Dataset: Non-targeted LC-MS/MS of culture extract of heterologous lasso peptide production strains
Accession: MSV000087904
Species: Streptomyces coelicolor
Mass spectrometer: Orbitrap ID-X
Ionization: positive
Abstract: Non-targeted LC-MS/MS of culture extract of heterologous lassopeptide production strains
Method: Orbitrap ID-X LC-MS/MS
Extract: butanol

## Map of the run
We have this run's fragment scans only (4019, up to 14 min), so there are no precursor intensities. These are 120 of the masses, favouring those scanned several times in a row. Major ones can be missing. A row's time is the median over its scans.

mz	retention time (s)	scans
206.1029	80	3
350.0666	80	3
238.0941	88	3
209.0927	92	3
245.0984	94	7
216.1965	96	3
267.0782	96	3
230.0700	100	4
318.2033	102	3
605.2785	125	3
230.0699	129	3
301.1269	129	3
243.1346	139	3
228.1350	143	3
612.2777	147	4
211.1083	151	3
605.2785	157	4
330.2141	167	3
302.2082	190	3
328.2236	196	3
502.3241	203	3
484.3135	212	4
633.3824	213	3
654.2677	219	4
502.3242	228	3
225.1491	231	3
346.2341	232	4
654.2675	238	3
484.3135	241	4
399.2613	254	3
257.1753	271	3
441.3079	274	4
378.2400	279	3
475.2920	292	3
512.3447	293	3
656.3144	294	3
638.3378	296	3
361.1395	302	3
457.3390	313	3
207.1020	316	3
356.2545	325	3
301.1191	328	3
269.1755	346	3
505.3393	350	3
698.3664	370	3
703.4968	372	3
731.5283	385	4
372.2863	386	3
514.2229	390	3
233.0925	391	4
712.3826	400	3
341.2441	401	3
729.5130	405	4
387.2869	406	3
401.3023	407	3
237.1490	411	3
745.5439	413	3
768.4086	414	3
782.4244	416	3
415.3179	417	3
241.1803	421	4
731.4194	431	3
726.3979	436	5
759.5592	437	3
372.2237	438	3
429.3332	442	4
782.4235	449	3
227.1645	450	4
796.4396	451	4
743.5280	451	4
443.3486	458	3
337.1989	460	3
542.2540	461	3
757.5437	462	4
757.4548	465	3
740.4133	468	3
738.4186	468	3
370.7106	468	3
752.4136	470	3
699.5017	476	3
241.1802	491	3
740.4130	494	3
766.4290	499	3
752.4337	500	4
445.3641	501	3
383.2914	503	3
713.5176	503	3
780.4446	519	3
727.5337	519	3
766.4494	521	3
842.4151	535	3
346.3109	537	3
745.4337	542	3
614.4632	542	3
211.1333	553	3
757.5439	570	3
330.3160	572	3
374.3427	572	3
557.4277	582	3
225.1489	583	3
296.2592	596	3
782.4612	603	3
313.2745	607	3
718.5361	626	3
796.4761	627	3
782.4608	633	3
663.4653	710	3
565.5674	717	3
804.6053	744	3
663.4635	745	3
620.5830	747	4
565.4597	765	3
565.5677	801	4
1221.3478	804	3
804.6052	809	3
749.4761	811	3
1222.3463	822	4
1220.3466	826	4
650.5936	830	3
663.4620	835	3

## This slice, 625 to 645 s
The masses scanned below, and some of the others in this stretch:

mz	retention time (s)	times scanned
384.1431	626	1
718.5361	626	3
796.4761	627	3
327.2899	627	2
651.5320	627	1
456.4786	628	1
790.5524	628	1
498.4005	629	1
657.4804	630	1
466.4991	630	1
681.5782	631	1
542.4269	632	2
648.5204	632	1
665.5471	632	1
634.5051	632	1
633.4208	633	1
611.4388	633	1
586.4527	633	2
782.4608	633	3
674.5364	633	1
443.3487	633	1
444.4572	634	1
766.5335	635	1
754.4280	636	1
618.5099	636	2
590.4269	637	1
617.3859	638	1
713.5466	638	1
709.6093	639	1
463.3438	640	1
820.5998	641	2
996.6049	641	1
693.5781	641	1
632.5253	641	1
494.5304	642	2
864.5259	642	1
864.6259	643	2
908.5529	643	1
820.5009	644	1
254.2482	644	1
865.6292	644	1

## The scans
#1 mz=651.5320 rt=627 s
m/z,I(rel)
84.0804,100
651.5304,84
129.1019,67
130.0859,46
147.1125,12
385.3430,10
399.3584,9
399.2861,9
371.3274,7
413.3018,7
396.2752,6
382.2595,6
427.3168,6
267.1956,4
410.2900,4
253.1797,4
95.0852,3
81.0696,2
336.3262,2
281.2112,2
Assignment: Assigned product ions: 130.0859 C6H12NO2+, 129.1019 C6H13N2O+, 84.0804 C5H10N+. Likely formula C38H70N2O6 ([M+H]+, ion C38H71N2O6+). Estimated probability 0.91.

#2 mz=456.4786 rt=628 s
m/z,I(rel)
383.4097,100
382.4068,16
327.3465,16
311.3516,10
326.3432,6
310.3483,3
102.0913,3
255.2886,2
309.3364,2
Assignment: Ion formula probably C29H62NO2+. This scan alone may not settle the call.

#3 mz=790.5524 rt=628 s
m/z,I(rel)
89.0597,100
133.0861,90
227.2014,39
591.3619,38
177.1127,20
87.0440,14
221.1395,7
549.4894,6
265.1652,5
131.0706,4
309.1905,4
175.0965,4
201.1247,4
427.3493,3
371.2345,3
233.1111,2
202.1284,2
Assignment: [M+NH4]+ of C38H76O15; a weak lead is CCCCCCCCCCCC(=O)OCCOCCOCCOCCOCCOCCOCCOCCOCCOCCOCCOCCOCCO or something close to it. This scan alone may not settle the call. Estimated probability 0.66.

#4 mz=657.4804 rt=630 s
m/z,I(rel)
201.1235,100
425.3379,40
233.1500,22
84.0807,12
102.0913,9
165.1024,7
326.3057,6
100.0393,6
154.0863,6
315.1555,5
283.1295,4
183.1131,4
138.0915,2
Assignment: Small ions: 165.1024 C9H13N2O+, 154.0863 C8H12NO2+, 102.0913 C5H12NO+, 100.0393 C4H6NO2+, 84.0807 C5H10N+. Candidate ion formulas, none certain: C34H65N4O8+ 0.17.

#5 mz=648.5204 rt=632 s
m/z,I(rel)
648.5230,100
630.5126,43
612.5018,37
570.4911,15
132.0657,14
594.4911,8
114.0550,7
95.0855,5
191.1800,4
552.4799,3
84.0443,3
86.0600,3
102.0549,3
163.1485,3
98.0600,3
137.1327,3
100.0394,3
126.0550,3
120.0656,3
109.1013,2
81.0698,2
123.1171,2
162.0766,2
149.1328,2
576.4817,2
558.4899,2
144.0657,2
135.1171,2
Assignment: Assigned product ions: 552.4799 C37H62NO2+, 191.1800 C14H23+, 132.0657 C5H10NO3+, 114.0550 C5H8NO2+, 95.0855 C7H11+, 84.0443 C4H6NO+. Likely formula C39H69NO6 ([M+H]+, ion C39H70NO6+).

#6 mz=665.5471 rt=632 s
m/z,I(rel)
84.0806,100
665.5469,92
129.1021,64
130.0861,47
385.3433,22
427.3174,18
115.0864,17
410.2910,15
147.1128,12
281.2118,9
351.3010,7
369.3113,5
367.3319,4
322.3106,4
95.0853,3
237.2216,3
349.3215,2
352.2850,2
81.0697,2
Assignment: Fragments: 427.3174 C23H43N2O5+, 385.3433 C22H45N2O3+, 130.0861 C6H12NO2+, 129.1021 C6H13N2O+, 115.0864 C5H11N2O+, 84.0806 C5H10N+. Ion formula probably C39H73N2O6+. Estimated probability 0.60.

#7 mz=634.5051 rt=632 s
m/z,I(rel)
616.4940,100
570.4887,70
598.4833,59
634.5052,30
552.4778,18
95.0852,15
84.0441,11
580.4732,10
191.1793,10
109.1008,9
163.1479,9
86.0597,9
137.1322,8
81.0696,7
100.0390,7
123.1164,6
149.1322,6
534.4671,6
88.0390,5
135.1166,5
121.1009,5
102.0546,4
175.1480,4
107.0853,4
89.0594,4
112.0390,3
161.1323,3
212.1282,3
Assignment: Peaks explained: 616.4940 C38H66NO5+, 570.4887 C37H64NO3+. Likely formula C38H67NO6 ([M+H]+, ion C38H68NO6+). Estimated probability 0.96.

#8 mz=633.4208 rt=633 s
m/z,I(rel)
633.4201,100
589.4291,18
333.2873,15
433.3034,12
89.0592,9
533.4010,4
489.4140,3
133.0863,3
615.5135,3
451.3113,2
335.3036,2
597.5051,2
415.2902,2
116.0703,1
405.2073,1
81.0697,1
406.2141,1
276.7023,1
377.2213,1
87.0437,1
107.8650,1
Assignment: Mass differences fit CO2 to 589.4291. Small ions: 133.0863 C6H13O3+, 116.0703 C5H10NO2+, 89.0592 C4H9O2+, 87.0437 C4H7O2+, 81.0697 C6H9+. Often a marker: 133.0863 (polyethylene glycol unit), 89.0592 (polyethylene glycol unit); isomers are possible.

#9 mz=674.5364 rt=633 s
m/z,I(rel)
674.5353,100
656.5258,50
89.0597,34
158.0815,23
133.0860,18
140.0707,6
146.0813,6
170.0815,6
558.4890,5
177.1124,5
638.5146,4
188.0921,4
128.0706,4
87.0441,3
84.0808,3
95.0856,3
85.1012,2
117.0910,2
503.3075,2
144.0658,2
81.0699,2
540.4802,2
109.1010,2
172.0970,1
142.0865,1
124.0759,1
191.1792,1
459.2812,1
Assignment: Mass differences fit H2O to 656.5258. Assigned ions: 656.5258 C41H70NO5+, 558.4890 C36H64NO3+, 170.0815 C8H12NO3+, 158.0815 C7H12NO3+, 146.0813 C6H12NO3+, 140.0707 C7H10NO2+. Ion formula probably C41H72NO6+. Estimated probability 0.67.

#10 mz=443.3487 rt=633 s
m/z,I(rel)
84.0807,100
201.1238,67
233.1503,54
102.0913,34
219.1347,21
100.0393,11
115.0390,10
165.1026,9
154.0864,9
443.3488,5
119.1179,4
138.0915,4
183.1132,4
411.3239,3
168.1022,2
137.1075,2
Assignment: Ion formula probably C24H47N2O5+. Estimated probability 0.77.

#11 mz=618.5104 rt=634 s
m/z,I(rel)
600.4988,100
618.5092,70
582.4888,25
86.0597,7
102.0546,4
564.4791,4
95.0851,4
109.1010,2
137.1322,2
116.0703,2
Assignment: Assigned product ions: 600.4988 C38H66NO4+, 582.4888 C38H64NO3+, 564.4791 C38H62NO2+, 102.0546 C4H8NO2+, 95.0851 C7H11+, 86.0597 C4H8NO+. Likely formula C38H67NO5 ([M+H]+, ion C38H68NO5+). Estimated probability 0.98. Class: Prenol lipids.

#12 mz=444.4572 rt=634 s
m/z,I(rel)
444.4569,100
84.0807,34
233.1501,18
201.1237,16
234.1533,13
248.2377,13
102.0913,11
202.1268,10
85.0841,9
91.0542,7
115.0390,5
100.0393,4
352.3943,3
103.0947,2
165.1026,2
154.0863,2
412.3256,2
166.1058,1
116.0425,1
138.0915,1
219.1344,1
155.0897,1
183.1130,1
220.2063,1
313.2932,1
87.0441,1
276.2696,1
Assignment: Fragments: 352.3943 C24H50N+, 248.2377 C17H30N+, 91.0542 C7H7+, 84.0807 C5H10N+. Ion formula probably C31H58N+.

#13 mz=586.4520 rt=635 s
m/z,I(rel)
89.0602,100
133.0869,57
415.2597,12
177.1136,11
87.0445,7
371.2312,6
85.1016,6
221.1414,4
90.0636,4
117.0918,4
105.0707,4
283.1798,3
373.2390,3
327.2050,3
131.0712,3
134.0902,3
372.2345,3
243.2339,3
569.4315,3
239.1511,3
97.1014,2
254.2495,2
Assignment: Likely formula C29H60O10 ([M+NH4]+, ion C29H64NO10+). This scan alone may not settle the call. Estimated probability 0.89.
Candidates for C29H60O10 [M+NH4]+, with the chance of each: CCCCCCCCCCCOCCOCCOCCOCCOCCOCCOCCOCCOCCO, p=0.15; CCCCCCCCCC(C)OCCOCCOCCOCCOCCOCCOCCOCCOCCO (in silico), p=0.04; not listed, p=0.81

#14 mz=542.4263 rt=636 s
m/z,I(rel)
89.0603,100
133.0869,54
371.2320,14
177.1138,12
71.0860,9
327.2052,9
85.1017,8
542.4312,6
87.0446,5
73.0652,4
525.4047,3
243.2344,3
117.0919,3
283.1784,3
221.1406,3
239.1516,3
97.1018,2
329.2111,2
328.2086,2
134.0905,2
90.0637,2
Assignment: Ion formula probably C27H60NO9+. The call may need more than this one scan. Estimated probability 0.54.
Candidates for C27H56O9 [M+NH4]+, with the chance of each: CCCOC(C)COC(C)COC(C)COC(C)COC(C)COC(C)COC(C)COC(C)CO, p=0.10; CC(O)COC(C)COC(C)COC(C)COC(C)COC(C)COC(C)COC(C)COC(C)C (in silico), p=0.07; not listed, p=0.83

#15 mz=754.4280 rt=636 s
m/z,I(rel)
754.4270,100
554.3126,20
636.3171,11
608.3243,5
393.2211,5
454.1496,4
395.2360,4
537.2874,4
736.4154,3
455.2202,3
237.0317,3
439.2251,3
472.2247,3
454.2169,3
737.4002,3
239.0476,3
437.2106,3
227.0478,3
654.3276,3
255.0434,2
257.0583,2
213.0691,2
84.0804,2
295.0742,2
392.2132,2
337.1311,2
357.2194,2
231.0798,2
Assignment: Formula only (level 4): C40H54F3N7O4, [M+H]+.

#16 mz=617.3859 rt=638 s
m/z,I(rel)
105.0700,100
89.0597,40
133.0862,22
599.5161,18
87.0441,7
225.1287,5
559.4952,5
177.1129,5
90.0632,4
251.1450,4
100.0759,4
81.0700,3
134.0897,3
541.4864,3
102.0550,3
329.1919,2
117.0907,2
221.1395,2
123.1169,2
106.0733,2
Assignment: Small ions: 133.0862 C6H13O3+, 105.0700 C8H9+, 89.0597 C4H9O2+, 87.0441 C4H7O2+. Often a marker: 133.0862 (polyethylene glycol unit), 89.0597 (polyethylene glycol unit); isomers are possible.

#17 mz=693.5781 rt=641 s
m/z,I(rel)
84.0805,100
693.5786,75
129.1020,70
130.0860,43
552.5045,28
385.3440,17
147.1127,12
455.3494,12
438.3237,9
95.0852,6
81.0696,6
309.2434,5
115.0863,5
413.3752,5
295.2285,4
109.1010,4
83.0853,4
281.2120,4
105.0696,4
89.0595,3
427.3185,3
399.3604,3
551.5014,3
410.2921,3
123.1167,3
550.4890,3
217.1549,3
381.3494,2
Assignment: Ion formula probably C41H77N2O6+. This scan alone may not settle the call. Estimated probability 0.60.

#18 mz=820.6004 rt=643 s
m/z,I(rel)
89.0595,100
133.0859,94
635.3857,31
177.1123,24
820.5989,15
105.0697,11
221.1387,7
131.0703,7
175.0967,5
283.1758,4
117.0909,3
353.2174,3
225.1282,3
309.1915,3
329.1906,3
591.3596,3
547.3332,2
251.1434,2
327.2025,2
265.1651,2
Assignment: Small ions: 133.0859 C6H13O3+, 131.0703 C6H11O3+, 105.0697 C8H9+, 89.0595 C4H9O2+. Often a marker: 133.0859 (polyethylene glycol unit), 89.0595 (polyethylene glycol unit); isomers are possible.

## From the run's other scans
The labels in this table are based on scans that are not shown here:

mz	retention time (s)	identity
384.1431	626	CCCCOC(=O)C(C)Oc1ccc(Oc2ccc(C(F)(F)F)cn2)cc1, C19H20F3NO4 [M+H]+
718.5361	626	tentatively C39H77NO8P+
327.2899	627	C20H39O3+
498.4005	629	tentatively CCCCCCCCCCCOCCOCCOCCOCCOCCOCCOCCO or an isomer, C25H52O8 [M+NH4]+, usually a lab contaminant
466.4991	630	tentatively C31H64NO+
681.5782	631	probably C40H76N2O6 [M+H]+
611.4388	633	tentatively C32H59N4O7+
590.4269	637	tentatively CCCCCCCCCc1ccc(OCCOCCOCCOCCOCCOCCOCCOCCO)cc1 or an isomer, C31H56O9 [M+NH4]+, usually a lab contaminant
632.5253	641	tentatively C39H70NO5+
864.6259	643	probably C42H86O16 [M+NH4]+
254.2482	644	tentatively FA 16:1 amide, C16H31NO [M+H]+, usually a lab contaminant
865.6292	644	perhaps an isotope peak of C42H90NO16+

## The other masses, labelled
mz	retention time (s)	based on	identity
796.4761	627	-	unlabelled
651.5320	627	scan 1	probably C38H70N2O6 [M+H]+
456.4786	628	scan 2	tentatively C29H62NO2+
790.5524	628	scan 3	tentatively CCCCCCCCCCCC(=O)OCCOCCOCCOCCOCCOCCOCCOCCOCCOCCOCCOCCOCCO or an isomer, C38H76O15 [M+NH4]+, usually a lab contaminant
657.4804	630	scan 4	unlabelled
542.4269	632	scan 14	tentatively C27H60NO9+
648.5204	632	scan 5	probably C39H69NO6 [M+H]+
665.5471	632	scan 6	tentatively C39H73N2O6+
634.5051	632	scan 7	probably C38H67NO6 [M+H]+
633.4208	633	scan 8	unlabelled
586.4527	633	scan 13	probably C29H60O10 [M+NH4]+
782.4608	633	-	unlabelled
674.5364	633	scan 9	tentatively C41H72NO6+
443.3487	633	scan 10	tentatively C24H47N2O5+
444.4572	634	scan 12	tentatively C31H58N+
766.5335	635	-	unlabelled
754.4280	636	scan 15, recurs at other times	probably C40H54F3N7O4 [M+H]+ (perhaps background, or a peak's tail)
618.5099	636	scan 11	probably C38H67NO5 [M+H]+
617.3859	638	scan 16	unlabelled
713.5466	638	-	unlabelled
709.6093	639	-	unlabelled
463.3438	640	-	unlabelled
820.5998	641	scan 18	unlabelled
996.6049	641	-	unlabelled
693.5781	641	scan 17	tentatively C41H77N2O6+
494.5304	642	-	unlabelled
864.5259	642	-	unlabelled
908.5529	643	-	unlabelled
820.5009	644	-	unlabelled